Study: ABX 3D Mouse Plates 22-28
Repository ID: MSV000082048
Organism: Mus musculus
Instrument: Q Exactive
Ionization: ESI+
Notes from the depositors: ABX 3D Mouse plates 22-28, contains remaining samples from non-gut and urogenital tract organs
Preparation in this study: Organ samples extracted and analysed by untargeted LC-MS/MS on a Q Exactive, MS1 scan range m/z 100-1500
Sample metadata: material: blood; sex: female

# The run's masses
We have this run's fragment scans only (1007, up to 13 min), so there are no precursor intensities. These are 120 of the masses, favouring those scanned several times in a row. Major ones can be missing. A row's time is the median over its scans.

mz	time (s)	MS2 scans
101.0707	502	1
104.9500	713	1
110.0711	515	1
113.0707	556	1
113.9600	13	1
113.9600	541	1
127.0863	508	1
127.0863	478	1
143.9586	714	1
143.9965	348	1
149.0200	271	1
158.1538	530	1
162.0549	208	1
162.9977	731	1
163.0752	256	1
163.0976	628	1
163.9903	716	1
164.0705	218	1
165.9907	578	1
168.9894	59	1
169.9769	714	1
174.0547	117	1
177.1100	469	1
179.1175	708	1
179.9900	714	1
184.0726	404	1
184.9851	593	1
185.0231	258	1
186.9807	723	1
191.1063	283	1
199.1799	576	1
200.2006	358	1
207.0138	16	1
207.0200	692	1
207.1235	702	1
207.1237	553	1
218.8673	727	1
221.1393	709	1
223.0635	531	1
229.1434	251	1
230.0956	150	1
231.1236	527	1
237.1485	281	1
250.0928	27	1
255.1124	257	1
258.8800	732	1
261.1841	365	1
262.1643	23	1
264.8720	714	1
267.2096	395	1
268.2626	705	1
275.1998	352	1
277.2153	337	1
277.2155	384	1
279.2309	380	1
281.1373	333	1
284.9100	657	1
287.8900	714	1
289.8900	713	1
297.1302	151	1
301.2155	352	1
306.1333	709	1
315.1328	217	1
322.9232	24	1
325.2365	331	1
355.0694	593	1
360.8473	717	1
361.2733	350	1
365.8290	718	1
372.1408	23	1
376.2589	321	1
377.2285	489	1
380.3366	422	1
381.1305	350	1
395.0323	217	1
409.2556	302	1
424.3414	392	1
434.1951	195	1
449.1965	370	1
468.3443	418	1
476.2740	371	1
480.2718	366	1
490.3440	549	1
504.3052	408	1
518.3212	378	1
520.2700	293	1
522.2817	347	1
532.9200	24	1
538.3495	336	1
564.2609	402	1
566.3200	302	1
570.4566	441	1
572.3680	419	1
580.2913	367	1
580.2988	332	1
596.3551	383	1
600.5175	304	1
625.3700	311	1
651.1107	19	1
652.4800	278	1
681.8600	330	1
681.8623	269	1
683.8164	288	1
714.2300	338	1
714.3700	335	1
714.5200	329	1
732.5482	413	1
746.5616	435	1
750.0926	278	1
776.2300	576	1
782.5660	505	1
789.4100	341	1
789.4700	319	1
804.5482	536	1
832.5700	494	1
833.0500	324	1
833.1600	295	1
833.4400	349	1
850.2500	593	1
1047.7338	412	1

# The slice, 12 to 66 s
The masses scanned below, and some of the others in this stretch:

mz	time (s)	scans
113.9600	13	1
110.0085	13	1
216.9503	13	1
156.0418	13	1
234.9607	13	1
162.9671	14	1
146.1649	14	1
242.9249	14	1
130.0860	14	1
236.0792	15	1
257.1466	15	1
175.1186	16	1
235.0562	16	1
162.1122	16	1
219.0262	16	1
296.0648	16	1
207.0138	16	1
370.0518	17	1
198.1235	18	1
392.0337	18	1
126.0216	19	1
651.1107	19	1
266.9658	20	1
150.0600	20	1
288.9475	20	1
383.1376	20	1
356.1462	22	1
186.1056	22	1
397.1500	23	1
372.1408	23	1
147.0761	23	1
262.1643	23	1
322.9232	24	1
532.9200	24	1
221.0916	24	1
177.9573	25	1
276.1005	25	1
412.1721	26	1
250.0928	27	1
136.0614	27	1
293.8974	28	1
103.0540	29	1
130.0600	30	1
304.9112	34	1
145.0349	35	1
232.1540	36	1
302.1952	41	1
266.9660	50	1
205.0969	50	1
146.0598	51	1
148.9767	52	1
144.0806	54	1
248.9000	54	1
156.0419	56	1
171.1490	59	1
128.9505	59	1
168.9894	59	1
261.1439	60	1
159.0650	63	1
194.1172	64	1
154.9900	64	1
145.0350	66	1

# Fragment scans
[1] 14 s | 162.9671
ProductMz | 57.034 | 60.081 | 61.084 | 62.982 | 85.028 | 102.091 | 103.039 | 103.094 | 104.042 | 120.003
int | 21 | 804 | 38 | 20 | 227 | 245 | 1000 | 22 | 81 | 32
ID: Likely inorganic or metal-containing ion. This scan alone may not settle the call.

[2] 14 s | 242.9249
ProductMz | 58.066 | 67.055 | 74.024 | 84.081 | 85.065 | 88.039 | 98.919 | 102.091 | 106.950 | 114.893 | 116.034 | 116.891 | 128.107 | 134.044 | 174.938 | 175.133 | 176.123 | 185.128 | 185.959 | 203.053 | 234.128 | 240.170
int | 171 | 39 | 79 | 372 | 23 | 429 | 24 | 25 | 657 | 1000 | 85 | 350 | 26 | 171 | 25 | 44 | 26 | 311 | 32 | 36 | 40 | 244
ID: Likely inorganic or metal-containing ion. This scan alone may not settle the call.

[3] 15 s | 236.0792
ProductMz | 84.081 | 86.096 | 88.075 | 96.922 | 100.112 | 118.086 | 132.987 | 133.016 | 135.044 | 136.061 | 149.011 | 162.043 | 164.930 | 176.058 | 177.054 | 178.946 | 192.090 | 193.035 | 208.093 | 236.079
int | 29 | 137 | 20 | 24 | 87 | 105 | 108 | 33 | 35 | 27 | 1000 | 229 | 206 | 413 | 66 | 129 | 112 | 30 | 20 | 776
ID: Tentatively Hercynine, C[N+](C)(C)C(Cc1cnc[nH]1)C(=O)[O-] (C9H15N3O2, [M+K]+). Likely class: Carboxylic acids and derivatives. Another ion of the same compound would help confirm this.
Peaks: 86.096: C5H12N+ | 100.112: C6H14N+ | 118.086: C5H12NO2+ | 149.011: C5H6KN2O+ | 162.043: C6H9KN3+ | 176.058: C7H11KN3+ | 192.090: C8H15KN3+ | 236.079: precursor

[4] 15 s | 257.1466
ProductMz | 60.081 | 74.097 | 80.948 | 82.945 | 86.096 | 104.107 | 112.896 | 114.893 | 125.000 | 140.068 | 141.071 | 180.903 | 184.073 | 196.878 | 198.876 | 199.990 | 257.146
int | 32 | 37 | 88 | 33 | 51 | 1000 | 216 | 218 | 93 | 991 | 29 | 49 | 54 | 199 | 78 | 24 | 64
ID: Composition C10H22N2NaO4+; not identified further. Another ion of the same compound would help confirm this.
Peaks: 86.096: C5H12N+ | 104.107: C5H14NO+ | 140.068: C5H11NNaO2+ | 257.146: precursor

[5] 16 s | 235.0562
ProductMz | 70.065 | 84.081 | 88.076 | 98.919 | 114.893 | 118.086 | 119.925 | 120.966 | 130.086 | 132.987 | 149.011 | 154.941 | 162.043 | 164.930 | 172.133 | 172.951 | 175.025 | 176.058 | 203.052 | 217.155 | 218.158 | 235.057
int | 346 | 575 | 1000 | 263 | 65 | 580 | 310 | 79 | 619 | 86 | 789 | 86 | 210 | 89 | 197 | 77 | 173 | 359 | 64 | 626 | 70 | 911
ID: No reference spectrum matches. No confident formula.

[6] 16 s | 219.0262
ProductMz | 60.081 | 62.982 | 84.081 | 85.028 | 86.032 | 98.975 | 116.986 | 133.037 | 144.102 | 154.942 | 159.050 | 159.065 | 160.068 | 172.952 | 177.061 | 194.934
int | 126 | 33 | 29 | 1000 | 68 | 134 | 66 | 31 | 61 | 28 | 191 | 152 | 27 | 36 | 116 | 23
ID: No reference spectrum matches. No confident formula. Fragments with one fitting formula: 85.028 C4H5O2+. Often a marker: 85.028 (the acylcarnitine marker); isomers are possible.

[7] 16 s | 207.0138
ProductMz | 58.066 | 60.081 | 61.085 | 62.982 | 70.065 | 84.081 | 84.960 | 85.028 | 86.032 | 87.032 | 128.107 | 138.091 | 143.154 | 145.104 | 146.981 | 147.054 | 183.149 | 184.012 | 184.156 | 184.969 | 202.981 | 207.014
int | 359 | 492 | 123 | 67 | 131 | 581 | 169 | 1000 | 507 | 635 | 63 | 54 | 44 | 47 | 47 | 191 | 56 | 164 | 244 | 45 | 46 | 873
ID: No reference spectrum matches. No confident formula.

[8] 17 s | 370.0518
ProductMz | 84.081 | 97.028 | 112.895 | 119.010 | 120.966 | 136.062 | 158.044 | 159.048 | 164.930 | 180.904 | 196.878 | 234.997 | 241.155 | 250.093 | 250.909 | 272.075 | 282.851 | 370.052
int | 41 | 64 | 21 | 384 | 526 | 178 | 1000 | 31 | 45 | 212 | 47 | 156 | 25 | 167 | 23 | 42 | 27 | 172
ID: C10H14N5O7P, seen as [M+Na]+. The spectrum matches adenosine 5'-monophosphate, Nc1ncnc2c1ncn2C1OC(COP(=O)(O)O)C(O)C1O (MSI level 2). Class: Nucleosides, nucleotides, and analogues / Purine nucleotides.
Peaks: 97.028: C5H5O2+ | 119.010: C5H4NaO2+ | 136.062: C5H6N5+ protonated adenine | 158.044: C5H5N5Na+ | 370.052: precursor

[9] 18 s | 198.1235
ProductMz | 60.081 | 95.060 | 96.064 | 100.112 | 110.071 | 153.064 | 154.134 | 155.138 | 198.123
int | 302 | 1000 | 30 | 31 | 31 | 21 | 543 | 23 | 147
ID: Appears at about the same time as scan 3, and the two masses fit one molecule, C9H15N3O2, as [M+K]+ there and [M+H]+ here. [M+H]+ of C9H15N3O2, probably Hercynine, C[N+](C)(C)C(Cc1cnc[nH]1)C(=O)[O-]. Likely class: Carboxylic acids and derivatives.
Chance of each structure for C9H15N3O2 [M+H]+: Hercynine, C[N+](C)(C)C(Cc1cnc[nH]1)C(=O)[O-] 0.71 | other 0.29
Peaks: 60.081: C3H10N+ protonated trimethylamine | 95.060: C5H7N2+ | 154.134: C8H16N3+ | 198.123: precursor

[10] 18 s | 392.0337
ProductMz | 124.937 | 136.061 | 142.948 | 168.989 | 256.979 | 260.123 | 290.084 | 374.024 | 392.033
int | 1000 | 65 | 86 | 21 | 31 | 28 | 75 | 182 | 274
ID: Elutes with scan 8, and the two masses fit one molecule, C10H14N5O7P, as [M+Na]+ there and [M+2Na-H]+ here. Without that clue: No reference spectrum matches. Tentative formulas, best first: C11H16N5O5P2S+, score 0.20. Precursor loses H2O to 374.024. Fragments with one fitting formula: 136.061 C5H6N5+.

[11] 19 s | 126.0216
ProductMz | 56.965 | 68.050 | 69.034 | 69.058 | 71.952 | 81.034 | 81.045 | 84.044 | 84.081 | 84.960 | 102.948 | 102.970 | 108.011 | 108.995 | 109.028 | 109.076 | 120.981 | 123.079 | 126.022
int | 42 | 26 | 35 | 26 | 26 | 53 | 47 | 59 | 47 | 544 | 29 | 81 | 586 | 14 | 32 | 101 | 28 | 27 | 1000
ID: C2H7NO3S, seen as [M+H]+; assigned to Taurine, NCCS(=O)(=O)O.

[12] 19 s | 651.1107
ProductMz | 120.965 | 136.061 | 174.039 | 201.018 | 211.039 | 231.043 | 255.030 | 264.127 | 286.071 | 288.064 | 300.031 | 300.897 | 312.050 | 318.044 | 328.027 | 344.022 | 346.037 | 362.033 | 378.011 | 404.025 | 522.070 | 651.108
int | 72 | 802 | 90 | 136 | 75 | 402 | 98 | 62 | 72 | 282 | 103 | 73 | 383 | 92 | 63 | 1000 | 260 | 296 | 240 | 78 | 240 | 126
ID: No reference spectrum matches. No confident formula. Precursor loses C5H7NO3 to 522.070. Fragments with one fitting formula: 136.061 C5H6N5+. Often a marker: 136.061 (protonated adenine); isomers are possible.

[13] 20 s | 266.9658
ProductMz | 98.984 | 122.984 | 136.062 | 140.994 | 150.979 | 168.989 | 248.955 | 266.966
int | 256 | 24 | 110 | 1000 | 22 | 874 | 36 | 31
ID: [M+H]+ of C3H8O10P2, probably 2,3-Bisphosphoglyceric acid, O=C(O)C(COP(=O)(O)O)OP(=O)(O)O. Likely class: Organic phosphonic acids and derivatives.
Chance of each structure for C3H8O10P2 [M+H]+: 2,3-Bisphosphoglyceric acid, O=C(O)C(COP(=O)(O)O)OP(=O)(O)O 0.77 | 1,3-Bisphosphoglyceric acid, O=C(OP(=O)(O)O)C(O)COP(=O)(O)O 0.09 | (1,2-dihydroxy-3-oxo-3-phosphonooxypropyl)phosphonic acid, O=C(OP(=O)(O)O)C(O)C(O)P(=O)(O)O 0.03 | other 0.11
Peaks: 98.984: H4O4P+ | 140.994: C2H6O5P+ | 168.989: C3H6O6P+ | 266.966: precursor

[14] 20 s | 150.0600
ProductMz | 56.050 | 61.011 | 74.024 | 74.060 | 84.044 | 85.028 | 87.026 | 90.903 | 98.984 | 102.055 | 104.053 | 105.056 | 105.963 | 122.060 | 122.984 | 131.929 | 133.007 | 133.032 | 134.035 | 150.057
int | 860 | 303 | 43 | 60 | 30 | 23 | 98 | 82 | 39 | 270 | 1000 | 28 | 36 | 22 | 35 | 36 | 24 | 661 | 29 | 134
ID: C5H12NO2S+; most likely C5H11NO2S as [M+H]+. No structure assigned. Likely class: Carboxylic acids and derivatives.
Chance of each structure for C5H11NO2S [M+H]+: Methionine, CSCCC(N)C(=O)O 0.15 | other 0.85
Peaks: 56.050: C3H6N+ | 61.011: C2H5S+ | 74.024: C2H4NO2+ | 74.060: C3H8NO+ | 87.026: C4H7S+ | 102.055: C4H8NO2+ | 104.053: C4H10NS+ | 133.032: C5H9O2S+ | 150.057: precursor

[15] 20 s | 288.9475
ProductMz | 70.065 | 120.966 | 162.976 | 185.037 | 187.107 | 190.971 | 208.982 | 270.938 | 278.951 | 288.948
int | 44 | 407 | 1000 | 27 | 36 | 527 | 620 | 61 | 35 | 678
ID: Comes out with scan 13, and together they fit one molecule, C3H8O10P2, as [M+H]+ there and [M+Na]+ here. [M+Na]+ of C3H8O10P2; a weak lead is 2,3-Bisphosphoglyceric acid, O=C(O)C(COP(=O)(O)O)OP(=O)(O)O or something close to it.
Chance of each structure for C3H8O10P2 [M+Na]+: 2,3-Bisphosphoglyceric acid, O=C(O)C(COP(=O)(O)O)OP(=O)(O)O 0.39 | 1,3-Bisphosphoglyceric acid, O=C(OP(=O)(O)O)C(O)COP(=O)(O)O 0.08 | other 0.53
Peaks: 162.976: C2H5NaO5P+ | 190.971: C3H5NaO6P+ | 208.982: C3H7NaO7P+ | 270.938: C3H6NaO9P2+ | 288.948: precursor

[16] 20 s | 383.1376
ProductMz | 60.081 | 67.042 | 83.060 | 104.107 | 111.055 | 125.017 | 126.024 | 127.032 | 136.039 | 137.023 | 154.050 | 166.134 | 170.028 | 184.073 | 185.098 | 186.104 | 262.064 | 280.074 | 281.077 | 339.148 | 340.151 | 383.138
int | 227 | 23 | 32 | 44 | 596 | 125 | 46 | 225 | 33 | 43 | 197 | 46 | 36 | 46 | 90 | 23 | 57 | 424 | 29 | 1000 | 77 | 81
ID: C16H23N4O5S+; most likely C16H22N4O5S as [M+H]+. No structure assigned. Likely class: Lactams.
Peaks: 60.081: C3H10N+ | 104.107: C5H14NO+ | 111.055: C5H7N2O+ | 125.017: C5H5N2S+ | 127.032: C5H7N2S+ | 137.023: C7H5O3+ | 154.050: C7H8NO3+ | 166.134: C9H16N3+ | 262.064: C12H12N3O2S+ | 280.074: C12H14N3O3S+ | 339.148: C15H23N4O3S+ | 383.138: precursor

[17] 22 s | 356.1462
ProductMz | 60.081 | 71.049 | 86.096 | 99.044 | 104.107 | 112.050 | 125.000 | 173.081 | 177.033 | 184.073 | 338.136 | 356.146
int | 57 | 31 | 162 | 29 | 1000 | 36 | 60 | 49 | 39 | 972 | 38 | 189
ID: Tentatively the lipid LPC 5:1;O (C13H26NO8P, [M+H]+).
Peaks: 60.081: C3H10N+ | 86.096: C5H12N+ | 104.107: C5H14NO+ | 125.000: C2H6O4P+ | 173.081: C8H13O4+ | 184.073: C5H15NO4P+ | 356.146: precursor

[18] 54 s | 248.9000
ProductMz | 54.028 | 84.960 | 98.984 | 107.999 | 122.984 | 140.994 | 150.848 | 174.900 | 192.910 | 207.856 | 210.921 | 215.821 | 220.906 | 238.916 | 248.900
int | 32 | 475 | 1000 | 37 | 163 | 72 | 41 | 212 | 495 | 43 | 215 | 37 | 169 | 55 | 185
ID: Likely inorganic or metal-containing ion.

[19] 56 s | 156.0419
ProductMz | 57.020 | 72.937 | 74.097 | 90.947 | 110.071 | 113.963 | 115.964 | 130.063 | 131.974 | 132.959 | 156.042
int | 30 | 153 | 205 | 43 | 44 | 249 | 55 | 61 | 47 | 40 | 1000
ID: Likely inorganic or metal-containing ion. This scan alone may not settle the call.

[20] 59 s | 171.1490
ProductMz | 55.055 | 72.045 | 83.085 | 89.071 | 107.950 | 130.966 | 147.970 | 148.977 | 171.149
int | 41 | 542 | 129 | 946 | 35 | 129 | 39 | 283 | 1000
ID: C9H19N2O+; most likely C9H18N2O as [M+H]+. No structure assigned.
Chance of each structure for C9H18N2O [M+H]+: 3-Cyclohexyl-1,1-dimethylurea, CN(C)C(=O)NC1CCCCC1 0.14 | other 0.86
Peaks: 55.055: C4H7+ | 72.045: C3H6NO+ | 83.085: C6H11+ | 89.071: C3H9N2O+ | 171.149: precursor

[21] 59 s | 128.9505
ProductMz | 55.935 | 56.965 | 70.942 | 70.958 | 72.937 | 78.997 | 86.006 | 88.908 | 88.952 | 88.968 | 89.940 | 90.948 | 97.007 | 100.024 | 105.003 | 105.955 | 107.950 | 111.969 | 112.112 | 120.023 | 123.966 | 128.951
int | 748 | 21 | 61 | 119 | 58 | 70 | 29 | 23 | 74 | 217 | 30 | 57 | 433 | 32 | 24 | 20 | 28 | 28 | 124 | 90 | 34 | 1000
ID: Likely inorganic or metal-containing ion.

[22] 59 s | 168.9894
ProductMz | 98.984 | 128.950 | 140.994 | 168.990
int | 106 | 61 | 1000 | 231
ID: C3H6O6P+; most likely C3H5O6P as [M+H]+. No structure assigned.
Chance of each structure for C3H5O6P [M+H]+: Phosphonopyruvate, O=C(O)C(=O)CP(=O)(O)O 0.07 | Phosphoenolpyruvate, C=C(OP(=O)(O)O)C(=O)O 0.05 | 2-[formyloxy(hydroxy)phosphoryl]acetic acid, O=COP(=O)(O)CC(=O)O 0.03 | other 0.85
Peaks: 98.984: H4O4P+ | 140.994: C2H6O5P+ | 168.990: precursor

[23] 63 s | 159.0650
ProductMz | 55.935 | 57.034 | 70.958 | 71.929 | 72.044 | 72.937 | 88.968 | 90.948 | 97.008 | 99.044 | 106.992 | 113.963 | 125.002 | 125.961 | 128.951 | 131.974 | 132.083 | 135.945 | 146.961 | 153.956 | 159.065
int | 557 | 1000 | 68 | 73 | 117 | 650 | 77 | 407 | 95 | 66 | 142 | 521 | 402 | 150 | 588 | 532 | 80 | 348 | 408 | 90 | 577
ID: Best ion formula, uncertain: C7H11O4+. This scan alone may not settle the call. Some main peaks are unassigned, so the spectrum may be mixed.

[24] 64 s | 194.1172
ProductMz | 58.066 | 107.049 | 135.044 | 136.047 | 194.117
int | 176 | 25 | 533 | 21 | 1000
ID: Tentatively (4-carboxyphenyl)methyl-trimethylazanium, C[N+](C)(C)Cc1ccc(C(=O)O)cc1 (C11H16NO2, [M]+).
Chance of each structure for C11H16NO2 [M]+: (4-carboxyphenyl)methyl-trimethylazanium, C[N+](C)(C)Cc1ccc(C(=O)O)cc1 0.58 | (3-carboxyphenyl)methyl-trimethylazanium, C[N+](C)(C)Cc1cccc(C(=O)O)c1 0.06 | other 0.36
Peaks: 58.066: C3H8N+ | 107.049: C7H7O+ | 135.044: C8H7O2+ | 194.117: precursor

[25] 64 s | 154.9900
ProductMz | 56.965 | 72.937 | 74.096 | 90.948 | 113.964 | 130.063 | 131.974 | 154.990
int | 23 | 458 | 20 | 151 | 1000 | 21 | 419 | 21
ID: Likely inorganic or metal-containing ion.

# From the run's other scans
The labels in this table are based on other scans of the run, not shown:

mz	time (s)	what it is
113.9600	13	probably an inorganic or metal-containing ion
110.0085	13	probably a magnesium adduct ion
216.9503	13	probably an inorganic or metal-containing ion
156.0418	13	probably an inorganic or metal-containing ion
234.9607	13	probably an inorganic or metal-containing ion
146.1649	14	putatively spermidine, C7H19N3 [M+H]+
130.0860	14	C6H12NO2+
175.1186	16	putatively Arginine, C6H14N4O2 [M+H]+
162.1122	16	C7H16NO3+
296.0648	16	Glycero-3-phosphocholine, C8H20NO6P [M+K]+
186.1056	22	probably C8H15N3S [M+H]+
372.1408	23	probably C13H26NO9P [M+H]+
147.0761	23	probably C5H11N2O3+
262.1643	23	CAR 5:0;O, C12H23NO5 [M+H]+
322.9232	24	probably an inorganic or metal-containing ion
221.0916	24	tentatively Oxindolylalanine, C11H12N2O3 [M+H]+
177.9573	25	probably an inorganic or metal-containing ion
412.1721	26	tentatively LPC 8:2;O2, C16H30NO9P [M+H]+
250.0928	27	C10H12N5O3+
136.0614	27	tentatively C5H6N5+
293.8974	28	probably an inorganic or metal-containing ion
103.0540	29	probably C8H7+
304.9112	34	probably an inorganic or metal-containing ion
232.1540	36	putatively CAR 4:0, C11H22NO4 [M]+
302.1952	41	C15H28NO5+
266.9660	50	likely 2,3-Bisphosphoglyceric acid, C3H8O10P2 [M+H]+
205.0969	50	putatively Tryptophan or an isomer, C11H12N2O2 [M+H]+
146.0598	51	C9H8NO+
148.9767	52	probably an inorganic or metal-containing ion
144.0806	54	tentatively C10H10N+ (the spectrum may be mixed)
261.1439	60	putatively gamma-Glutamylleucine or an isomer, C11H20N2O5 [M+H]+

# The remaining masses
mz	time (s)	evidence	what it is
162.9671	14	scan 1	probably an inorganic or metal-containing ion
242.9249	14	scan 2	probably an inorganic or metal-containing ion
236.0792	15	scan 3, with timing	probably [M+K]+ of the molecule that gives 198.1235 (likely Hercynine)
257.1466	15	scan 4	probably C10H22N2NaO4+
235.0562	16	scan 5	not assigned
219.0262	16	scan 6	not assigned
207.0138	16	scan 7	not assigned
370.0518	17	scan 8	putatively adenosine 5'-monophosphate, C10H14N5O7P [M+Na]+
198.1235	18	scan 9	likely Hercynine, C9H15N3O2 [M+H]+
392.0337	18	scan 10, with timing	probably [M+2Na-H]+ of the molecule that gives 370.0518 (putatively adenosine 5'-monophosphate)
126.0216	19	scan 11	likely Taurine, C2H7NO3S [M+H]+
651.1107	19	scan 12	not assigned
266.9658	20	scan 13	likely 2,3-Bisphosphoglyceric acid, C3H8O10P2 [M+H]+
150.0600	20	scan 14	probably C5H11NO2S [M+H]+
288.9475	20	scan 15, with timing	probably [M+Na]+ of the molecule that gives 266.9658 (likely 2,3-Bisphosphoglyceric acid)
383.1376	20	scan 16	probably C16H22N4O5S [M+H]+
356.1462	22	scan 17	tentatively LPC 5:1;O, C13H26NO8P [M+H]+
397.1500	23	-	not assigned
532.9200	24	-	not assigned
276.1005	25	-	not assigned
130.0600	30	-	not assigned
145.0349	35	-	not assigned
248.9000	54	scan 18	probably an inorganic or metal-containing ion
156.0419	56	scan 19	probably an inorganic or metal-containing ion
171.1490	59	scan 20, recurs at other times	probably C9H18N2O [M+H]+ (perhaps background, or a peak's tail)
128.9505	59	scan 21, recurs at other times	probably an inorganic or metal-containing ion (perhaps background, or a peak's tail)
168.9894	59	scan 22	probably C3H5O6P [M+H]+
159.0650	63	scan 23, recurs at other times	tentatively C7H11O4+ (the spectrum may be mixed) (perhaps background, or a peak's tail)
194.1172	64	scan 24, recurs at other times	tentatively (4-carboxyphenyl)methyl-trimethylazanium, C11H16NO2 [M]+, usually a lab contaminant (perhaps background, or a peak's tail)
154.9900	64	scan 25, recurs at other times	probably an inorganic or metal-containing ion (perhaps background, or a peak's tail)
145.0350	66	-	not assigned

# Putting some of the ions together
- At 17 s, 2 masses probably come from one molecule, putatively adenosine 5'-monophosphate (C10H14N5O7P): 370.0518 [M+Na]+ and 392.0337 [M+2Na-H]+.
- At 18 s, 2 masses probably come from one molecule, likely Hercynine (C9H15N3O2): 198.1235 [M+H]+ and 236.0792 [M+K]+.
- At 20 s, 2 masses probably come from one molecule, likely 2,3-Bisphosphoglyceric acid (C3H8O10P2): 266.9658 [M+H]+ and 288.9475 [M+Na]+.